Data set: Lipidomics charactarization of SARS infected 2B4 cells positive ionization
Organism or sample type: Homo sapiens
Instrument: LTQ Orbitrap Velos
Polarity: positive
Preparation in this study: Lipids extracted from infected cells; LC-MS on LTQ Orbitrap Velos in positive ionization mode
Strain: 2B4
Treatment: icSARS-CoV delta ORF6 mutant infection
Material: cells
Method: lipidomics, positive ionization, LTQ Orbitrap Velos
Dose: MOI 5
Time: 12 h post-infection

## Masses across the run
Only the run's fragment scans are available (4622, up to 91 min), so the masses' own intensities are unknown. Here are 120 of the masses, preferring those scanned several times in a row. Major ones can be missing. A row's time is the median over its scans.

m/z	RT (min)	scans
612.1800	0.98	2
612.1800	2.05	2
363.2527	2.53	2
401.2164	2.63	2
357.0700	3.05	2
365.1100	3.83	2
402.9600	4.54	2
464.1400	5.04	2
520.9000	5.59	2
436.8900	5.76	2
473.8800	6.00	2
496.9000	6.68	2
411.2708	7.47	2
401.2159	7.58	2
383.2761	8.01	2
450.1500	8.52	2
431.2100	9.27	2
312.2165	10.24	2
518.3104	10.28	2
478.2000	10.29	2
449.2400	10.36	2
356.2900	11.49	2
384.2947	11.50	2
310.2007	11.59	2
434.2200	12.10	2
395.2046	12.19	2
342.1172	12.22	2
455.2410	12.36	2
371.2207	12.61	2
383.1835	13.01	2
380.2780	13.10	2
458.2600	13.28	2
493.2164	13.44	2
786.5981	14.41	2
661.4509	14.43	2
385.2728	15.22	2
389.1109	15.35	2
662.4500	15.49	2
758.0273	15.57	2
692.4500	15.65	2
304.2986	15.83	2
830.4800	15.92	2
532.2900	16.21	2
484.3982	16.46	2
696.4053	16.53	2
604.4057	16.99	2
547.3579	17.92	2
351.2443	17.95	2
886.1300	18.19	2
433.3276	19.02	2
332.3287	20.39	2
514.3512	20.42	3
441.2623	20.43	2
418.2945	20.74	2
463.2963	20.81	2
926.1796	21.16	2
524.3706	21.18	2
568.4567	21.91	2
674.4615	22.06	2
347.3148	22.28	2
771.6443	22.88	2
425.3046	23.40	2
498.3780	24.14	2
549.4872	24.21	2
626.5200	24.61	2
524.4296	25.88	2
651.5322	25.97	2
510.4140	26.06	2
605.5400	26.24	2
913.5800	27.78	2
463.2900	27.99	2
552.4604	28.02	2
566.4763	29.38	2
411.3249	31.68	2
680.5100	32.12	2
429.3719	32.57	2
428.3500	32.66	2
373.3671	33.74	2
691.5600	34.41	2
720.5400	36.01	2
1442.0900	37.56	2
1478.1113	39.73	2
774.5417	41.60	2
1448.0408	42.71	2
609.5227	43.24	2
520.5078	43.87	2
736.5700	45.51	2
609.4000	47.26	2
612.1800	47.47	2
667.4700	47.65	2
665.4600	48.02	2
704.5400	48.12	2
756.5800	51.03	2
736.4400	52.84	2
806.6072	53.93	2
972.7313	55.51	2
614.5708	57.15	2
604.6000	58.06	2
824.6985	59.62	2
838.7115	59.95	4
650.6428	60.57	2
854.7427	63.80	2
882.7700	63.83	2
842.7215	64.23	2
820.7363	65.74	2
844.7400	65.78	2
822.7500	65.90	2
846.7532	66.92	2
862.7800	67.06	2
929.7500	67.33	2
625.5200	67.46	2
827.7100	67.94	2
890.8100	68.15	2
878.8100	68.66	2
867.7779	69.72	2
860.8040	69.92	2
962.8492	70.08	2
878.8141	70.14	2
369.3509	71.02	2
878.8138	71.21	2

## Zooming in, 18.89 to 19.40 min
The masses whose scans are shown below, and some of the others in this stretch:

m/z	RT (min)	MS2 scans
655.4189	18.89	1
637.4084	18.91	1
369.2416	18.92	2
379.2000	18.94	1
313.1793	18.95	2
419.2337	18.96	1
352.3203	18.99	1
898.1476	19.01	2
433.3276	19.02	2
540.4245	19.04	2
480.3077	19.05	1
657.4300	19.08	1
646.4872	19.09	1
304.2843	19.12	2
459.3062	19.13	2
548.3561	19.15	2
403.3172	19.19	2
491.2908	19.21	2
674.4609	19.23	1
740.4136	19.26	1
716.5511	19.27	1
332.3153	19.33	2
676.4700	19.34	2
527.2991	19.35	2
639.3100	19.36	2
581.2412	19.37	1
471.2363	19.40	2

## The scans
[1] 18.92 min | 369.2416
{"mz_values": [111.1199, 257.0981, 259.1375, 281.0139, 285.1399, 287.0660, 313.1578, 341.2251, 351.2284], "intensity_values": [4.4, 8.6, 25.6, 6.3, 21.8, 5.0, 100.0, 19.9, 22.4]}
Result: The ion is C24H33O3+. A better scan would help confirm this. Much of the strong signal is not assigned to this ion.

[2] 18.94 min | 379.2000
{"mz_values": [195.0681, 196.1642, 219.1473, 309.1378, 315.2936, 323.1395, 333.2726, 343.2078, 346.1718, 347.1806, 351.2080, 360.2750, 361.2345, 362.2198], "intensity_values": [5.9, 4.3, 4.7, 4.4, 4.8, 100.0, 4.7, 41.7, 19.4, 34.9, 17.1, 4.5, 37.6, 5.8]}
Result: Ion formula probably C20H33ClNaO3+. This ion alone may not settle the call.

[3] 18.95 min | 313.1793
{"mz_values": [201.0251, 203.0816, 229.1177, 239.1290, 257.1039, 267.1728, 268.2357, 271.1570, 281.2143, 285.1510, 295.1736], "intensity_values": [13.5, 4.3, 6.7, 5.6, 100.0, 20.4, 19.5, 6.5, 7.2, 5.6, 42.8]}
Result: Ion formula probably C20H25O3+. Much of the strong signal is not assigned to this ion.

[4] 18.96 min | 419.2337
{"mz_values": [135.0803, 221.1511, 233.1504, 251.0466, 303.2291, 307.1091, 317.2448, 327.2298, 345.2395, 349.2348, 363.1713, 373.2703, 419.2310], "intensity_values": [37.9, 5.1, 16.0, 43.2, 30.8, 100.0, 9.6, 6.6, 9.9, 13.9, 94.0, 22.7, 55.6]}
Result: Mass differences fit C4H8 to 363.1713. By mass alone: 135.0803 C9H11O+.

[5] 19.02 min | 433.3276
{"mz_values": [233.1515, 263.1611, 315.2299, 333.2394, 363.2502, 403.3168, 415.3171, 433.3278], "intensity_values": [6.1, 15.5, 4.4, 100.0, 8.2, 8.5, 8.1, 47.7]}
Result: Tentative formulas, best first: C25H46NaO4+, score 0.31; C22H45N2O6+, score 0.19.

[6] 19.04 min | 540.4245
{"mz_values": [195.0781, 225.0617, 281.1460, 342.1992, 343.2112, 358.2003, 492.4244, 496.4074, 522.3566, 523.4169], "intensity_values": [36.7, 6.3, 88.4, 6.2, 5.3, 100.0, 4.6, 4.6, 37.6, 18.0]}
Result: Ion formula probably C31H58NO6+. A better scan would help confirm this. Much of the strong signal is not assigned to this ion.

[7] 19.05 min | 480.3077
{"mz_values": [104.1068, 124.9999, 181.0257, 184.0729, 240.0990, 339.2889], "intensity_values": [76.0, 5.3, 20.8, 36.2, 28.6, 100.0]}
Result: The ion is C23H47NO7P+.
Peak formulas, by exact mass:
  m/z 104.1068 C5H14NO+
  m/z 124.9999 C2H6O4P+
  m/z 181.0257 C5H10O5P+
  m/z 184.0729 C5H15NO4P+
  m/z 240.0990 C8H19NO5P+
  m/z 339.2889 C21H39O3+

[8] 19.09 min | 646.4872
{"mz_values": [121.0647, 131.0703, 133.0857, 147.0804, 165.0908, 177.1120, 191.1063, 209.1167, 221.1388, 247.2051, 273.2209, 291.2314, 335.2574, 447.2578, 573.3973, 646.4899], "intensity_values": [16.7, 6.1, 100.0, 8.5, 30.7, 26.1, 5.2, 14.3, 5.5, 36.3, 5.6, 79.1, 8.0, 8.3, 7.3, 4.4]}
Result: Likely formula C35H64O9 ([M+NH4]+, ion C35H68NO9+). Class: Phenol ethers.
Peak formulas, by exact mass:
  m/z 121.0647 C8H9O+
  m/z 131.0703 C6H11O3+
  m/z 147.0804 C10H11O+
  m/z 165.0908 C10H13O2+
  m/z 191.1063 C12H15O2+
  m/z 209.1167 C12H17O3+
  m/z 247.2051 C17H27O+
  m/z 273.2209 C19H29O+
  m/z 291.2314 C19H31O2+
  m/z 335.2574 C21H35O3+
  m/z 447.2578 C22H39O9+
  m/z 573.3973 C31H57O9+ (loss of C4H11N)
  m/z 646.4899 precursor
Candidates for C35H64O9 [M+NH4]+, with the chance of each:
  0.08 CCCCCCCCCc1ccc(OCCOCCOCCOCCOCCOCCOCCOCCOCCCC)cc1
  0.06 CCCCCCCCCc1ccc(OCCOCCOCCOCCOCCOCCOCCOCCOC(C)(C)C)cc1 (in silico)
  0.86 other

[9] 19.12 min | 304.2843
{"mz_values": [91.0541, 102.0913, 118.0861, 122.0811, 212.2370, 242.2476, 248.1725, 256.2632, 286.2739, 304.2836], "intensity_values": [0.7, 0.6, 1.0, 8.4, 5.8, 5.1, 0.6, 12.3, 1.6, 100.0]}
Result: [M+H]+ of C17H37NO3; a weak lead is N,N-bis(2-hydroxyethyl)tridecan-1-amine oxide, CCCCCCCCCCCCC[N+]([O-])(CCO)CCO or something close to it.
Peak formulas, by exact mass:
  m/z 91.0541 C7H7+
  m/z 102.0913 C5H12NO+
  m/z 118.0861 C5H12NO2+
  m/z 122.0811 C4H12NO3+
  m/z 212.2370 C14H30N+ (loss of C3H8O3)
  m/z 242.2476 C15H32NO+ (loss of C2H6O2)
  m/z 256.2632 C16H34NO+ (loss of CH4O2)
  m/z 286.2739 C17H36NO2+ (loss of H2O)
  m/z 304.2836 precursor
Candidates for C17H37NO3 [M+H]+, with the chance of each:
  0.37 N,N-bis(2-hydroxyethyl)tridecan-1-amine oxide, CCCCCCCCCCCCC[N+]([O-])(CCO)CCO
  0.63 other

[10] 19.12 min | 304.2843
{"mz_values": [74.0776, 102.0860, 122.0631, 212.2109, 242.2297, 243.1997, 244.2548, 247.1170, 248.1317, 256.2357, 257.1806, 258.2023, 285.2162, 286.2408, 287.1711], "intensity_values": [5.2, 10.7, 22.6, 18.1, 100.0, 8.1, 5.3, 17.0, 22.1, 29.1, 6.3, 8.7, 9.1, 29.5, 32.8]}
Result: The ion is C17H38NO3+. A better scan would help confirm this. Much of the strong signal is not assigned to this ion.

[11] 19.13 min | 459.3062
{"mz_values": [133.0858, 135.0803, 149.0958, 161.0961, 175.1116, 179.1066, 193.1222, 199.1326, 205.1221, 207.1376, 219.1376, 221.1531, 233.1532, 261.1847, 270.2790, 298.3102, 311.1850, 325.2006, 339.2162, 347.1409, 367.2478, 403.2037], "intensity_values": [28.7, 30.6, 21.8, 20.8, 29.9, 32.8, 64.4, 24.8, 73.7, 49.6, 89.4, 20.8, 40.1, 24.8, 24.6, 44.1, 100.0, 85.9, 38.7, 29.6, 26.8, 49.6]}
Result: By mass alone: 149.0958 C10H13O+, 135.0803 C9H11O+, 133.0858 C6H13O3+. Possible markers: 133.0858 (polyethylene glycol unit). Tentative formulas, best first: C23H43N2O7+, score 0.14.

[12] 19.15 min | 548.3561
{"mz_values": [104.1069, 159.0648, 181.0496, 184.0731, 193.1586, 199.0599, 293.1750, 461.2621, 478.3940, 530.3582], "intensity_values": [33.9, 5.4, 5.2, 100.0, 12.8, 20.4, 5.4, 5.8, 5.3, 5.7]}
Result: Tentative formulas, best first: C31H50NO7+, score 0.52. Under C31H50NO7+: assigned product ions: 293.1750 C17H25O4+, 199.0599 C9H11O5+, 193.1586 C13H21O+, 181.0496 C9H9O4+, 159.0648 C7H11O4+, 104.1069 C5H14NO+.

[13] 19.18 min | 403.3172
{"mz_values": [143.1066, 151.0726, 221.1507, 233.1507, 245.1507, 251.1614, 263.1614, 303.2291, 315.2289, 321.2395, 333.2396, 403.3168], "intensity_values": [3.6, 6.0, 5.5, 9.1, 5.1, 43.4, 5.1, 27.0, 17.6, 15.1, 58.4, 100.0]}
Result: By mass alone: 143.1066 C8H15O2+. Tentative formulas, best first: C24H44NaO3+, score 0.21.

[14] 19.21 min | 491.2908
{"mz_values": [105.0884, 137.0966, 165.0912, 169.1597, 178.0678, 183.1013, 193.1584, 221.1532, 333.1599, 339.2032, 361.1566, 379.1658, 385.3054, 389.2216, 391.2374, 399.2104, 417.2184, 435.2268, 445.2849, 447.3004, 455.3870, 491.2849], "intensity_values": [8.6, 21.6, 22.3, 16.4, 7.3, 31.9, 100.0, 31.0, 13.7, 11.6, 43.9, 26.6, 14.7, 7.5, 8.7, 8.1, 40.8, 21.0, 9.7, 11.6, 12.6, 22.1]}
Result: Mass differences fit CO2 to 447.3004. By mass alone: 165.0912 C10H13O2+, 137.0966 C9H13O+.

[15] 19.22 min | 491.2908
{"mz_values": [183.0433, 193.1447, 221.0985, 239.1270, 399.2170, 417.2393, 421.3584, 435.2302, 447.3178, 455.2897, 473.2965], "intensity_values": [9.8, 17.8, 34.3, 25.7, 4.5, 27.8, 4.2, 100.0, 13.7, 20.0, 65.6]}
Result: Ion formula probably C30H44KO3+. This ion alone may not settle the call. Much of the strong signal is not assigned to this ion.

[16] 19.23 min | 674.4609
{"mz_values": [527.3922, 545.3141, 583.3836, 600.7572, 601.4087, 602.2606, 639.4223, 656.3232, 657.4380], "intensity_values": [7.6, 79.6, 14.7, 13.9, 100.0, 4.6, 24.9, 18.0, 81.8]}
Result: Ion formula probably C39H64NO8+. A better scan would help confirm this.
Peak formulas, by exact mass:
  m/z 527.3922 C30H55O7+
  m/z 583.3836 C35H53NO6+•
  m/z 601.4087 C36H57O7+ (loss of C3H7NO)
  m/z 639.4223 C39H59O7+ (loss of H2O + NH3)
  m/z 657.4380 C39H61O8+ (loss of NH3)

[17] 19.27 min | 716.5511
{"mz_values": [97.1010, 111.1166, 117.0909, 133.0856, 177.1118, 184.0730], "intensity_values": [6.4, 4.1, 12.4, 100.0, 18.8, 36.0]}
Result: By mass alone: 133.0856 C6H13O3+, 117.0909 C6H13O2+, 97.1010 C7H13+. Possible markers: 133.0856 (polyethylene glycol unit).

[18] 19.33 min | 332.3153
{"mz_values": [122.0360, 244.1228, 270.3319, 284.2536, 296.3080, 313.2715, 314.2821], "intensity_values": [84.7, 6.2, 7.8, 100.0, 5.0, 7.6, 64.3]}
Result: Ion formula probably C19H42NO3+. A better scan would help confirm this.

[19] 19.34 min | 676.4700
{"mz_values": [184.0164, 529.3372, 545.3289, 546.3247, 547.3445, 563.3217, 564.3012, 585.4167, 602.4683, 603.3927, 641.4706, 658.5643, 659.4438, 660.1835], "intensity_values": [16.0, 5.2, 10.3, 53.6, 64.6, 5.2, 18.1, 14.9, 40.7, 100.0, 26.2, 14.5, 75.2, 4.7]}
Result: Ion formula probably C39H64NO8+. The selected precursor is its M+2 isotope peak.

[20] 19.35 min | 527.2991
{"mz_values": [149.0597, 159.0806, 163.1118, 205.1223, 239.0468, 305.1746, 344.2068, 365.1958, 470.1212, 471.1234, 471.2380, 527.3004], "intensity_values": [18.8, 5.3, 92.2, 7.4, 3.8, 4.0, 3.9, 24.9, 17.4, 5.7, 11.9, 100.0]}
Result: Likely formula C31H42O7 ([M+H]+, ion C31H43O7+).
Peak formulas, by exact mass:
  m/z 149.0597 C9H9O2+
  m/z 159.0806 C11H11O+
  m/z 163.1118 C11H15O+
  m/z 205.1223 C13H17O2+
  m/z 305.1746 C18H25O4+
  m/z 365.1958 C20H29O6+
  m/z 471.2380 C27H35O7+ (loss of C4H8)
  m/z 527.3004 precursor
Candidates, with the chance of each:
  0.17 CC(C)(C)c1cc(CCC(=O)OCC2(COC(=O)CCc3ccc(O)c(C(C)(C)C)c3)COC2)ccc1O as [M+H]+ (in silico)
  0.10 CC(C)(C)c1cc(CCC(=O)OCC(CO)(CO)COC(=O)CCc2ccc(O)c(C(C)(C)C)c2)ccc1O as [M+H-H2O]+
  0.73 other

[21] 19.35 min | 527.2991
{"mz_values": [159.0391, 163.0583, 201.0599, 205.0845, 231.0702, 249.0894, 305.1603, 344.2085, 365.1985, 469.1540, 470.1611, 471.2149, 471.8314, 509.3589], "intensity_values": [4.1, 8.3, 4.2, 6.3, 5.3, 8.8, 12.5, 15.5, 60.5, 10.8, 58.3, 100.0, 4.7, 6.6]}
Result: Ion formula probably C31H43O7+. A better scan would help confirm this. Much of the strong signal is not assigned to this ion.

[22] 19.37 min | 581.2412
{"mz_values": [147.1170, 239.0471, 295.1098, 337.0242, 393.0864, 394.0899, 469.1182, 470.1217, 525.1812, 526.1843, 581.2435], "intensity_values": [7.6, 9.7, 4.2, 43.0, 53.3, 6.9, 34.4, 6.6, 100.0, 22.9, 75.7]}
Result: Mass differences fit C4H8 to 525.1812. By mass alone: 147.1170 C11H15+.

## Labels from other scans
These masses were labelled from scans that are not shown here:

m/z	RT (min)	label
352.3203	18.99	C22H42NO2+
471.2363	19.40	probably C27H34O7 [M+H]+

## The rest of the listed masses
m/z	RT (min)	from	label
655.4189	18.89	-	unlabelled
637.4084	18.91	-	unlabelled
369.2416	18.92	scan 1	probably C24H33O3+ (the spectrum may be mixed)
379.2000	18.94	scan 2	tentatively C20H33ClNaO3+
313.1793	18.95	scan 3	tentatively C20H25O3+ (the spectrum may be mixed)
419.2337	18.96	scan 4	unlabelled
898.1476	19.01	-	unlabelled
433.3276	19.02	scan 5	unlabelled
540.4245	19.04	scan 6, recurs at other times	tentatively C31H58NO6+ (the spectrum may be mixed) (perhaps background, or a peak's tail)
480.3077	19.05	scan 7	C23H47NO7P+
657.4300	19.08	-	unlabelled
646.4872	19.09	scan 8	probably C35H64O9 [M+NH4]+
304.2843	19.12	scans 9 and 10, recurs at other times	tentatively N,N-bis(2-hydroxyethyl)tridecan-1-amine oxide or an isomer, C17H37NO3 [M+H]+, usually a lab contaminant (perhaps background, or a peak's tail)
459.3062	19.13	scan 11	unlabelled
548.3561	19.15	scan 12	unlabelled
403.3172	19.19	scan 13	unlabelled
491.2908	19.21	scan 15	tentatively C30H44KO3+ (the spectrum may be mixed)
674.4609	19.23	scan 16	tentatively C39H64NO8+
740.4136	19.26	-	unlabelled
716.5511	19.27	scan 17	unlabelled
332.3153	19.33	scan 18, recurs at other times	tentatively C19H42NO3+ (perhaps background, or a peak's tail)
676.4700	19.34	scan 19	perhaps an isotope peak of C39H64NO8+
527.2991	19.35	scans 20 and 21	probably C31H42O7 [M+H]+
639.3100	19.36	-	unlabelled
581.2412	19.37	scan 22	unlabelled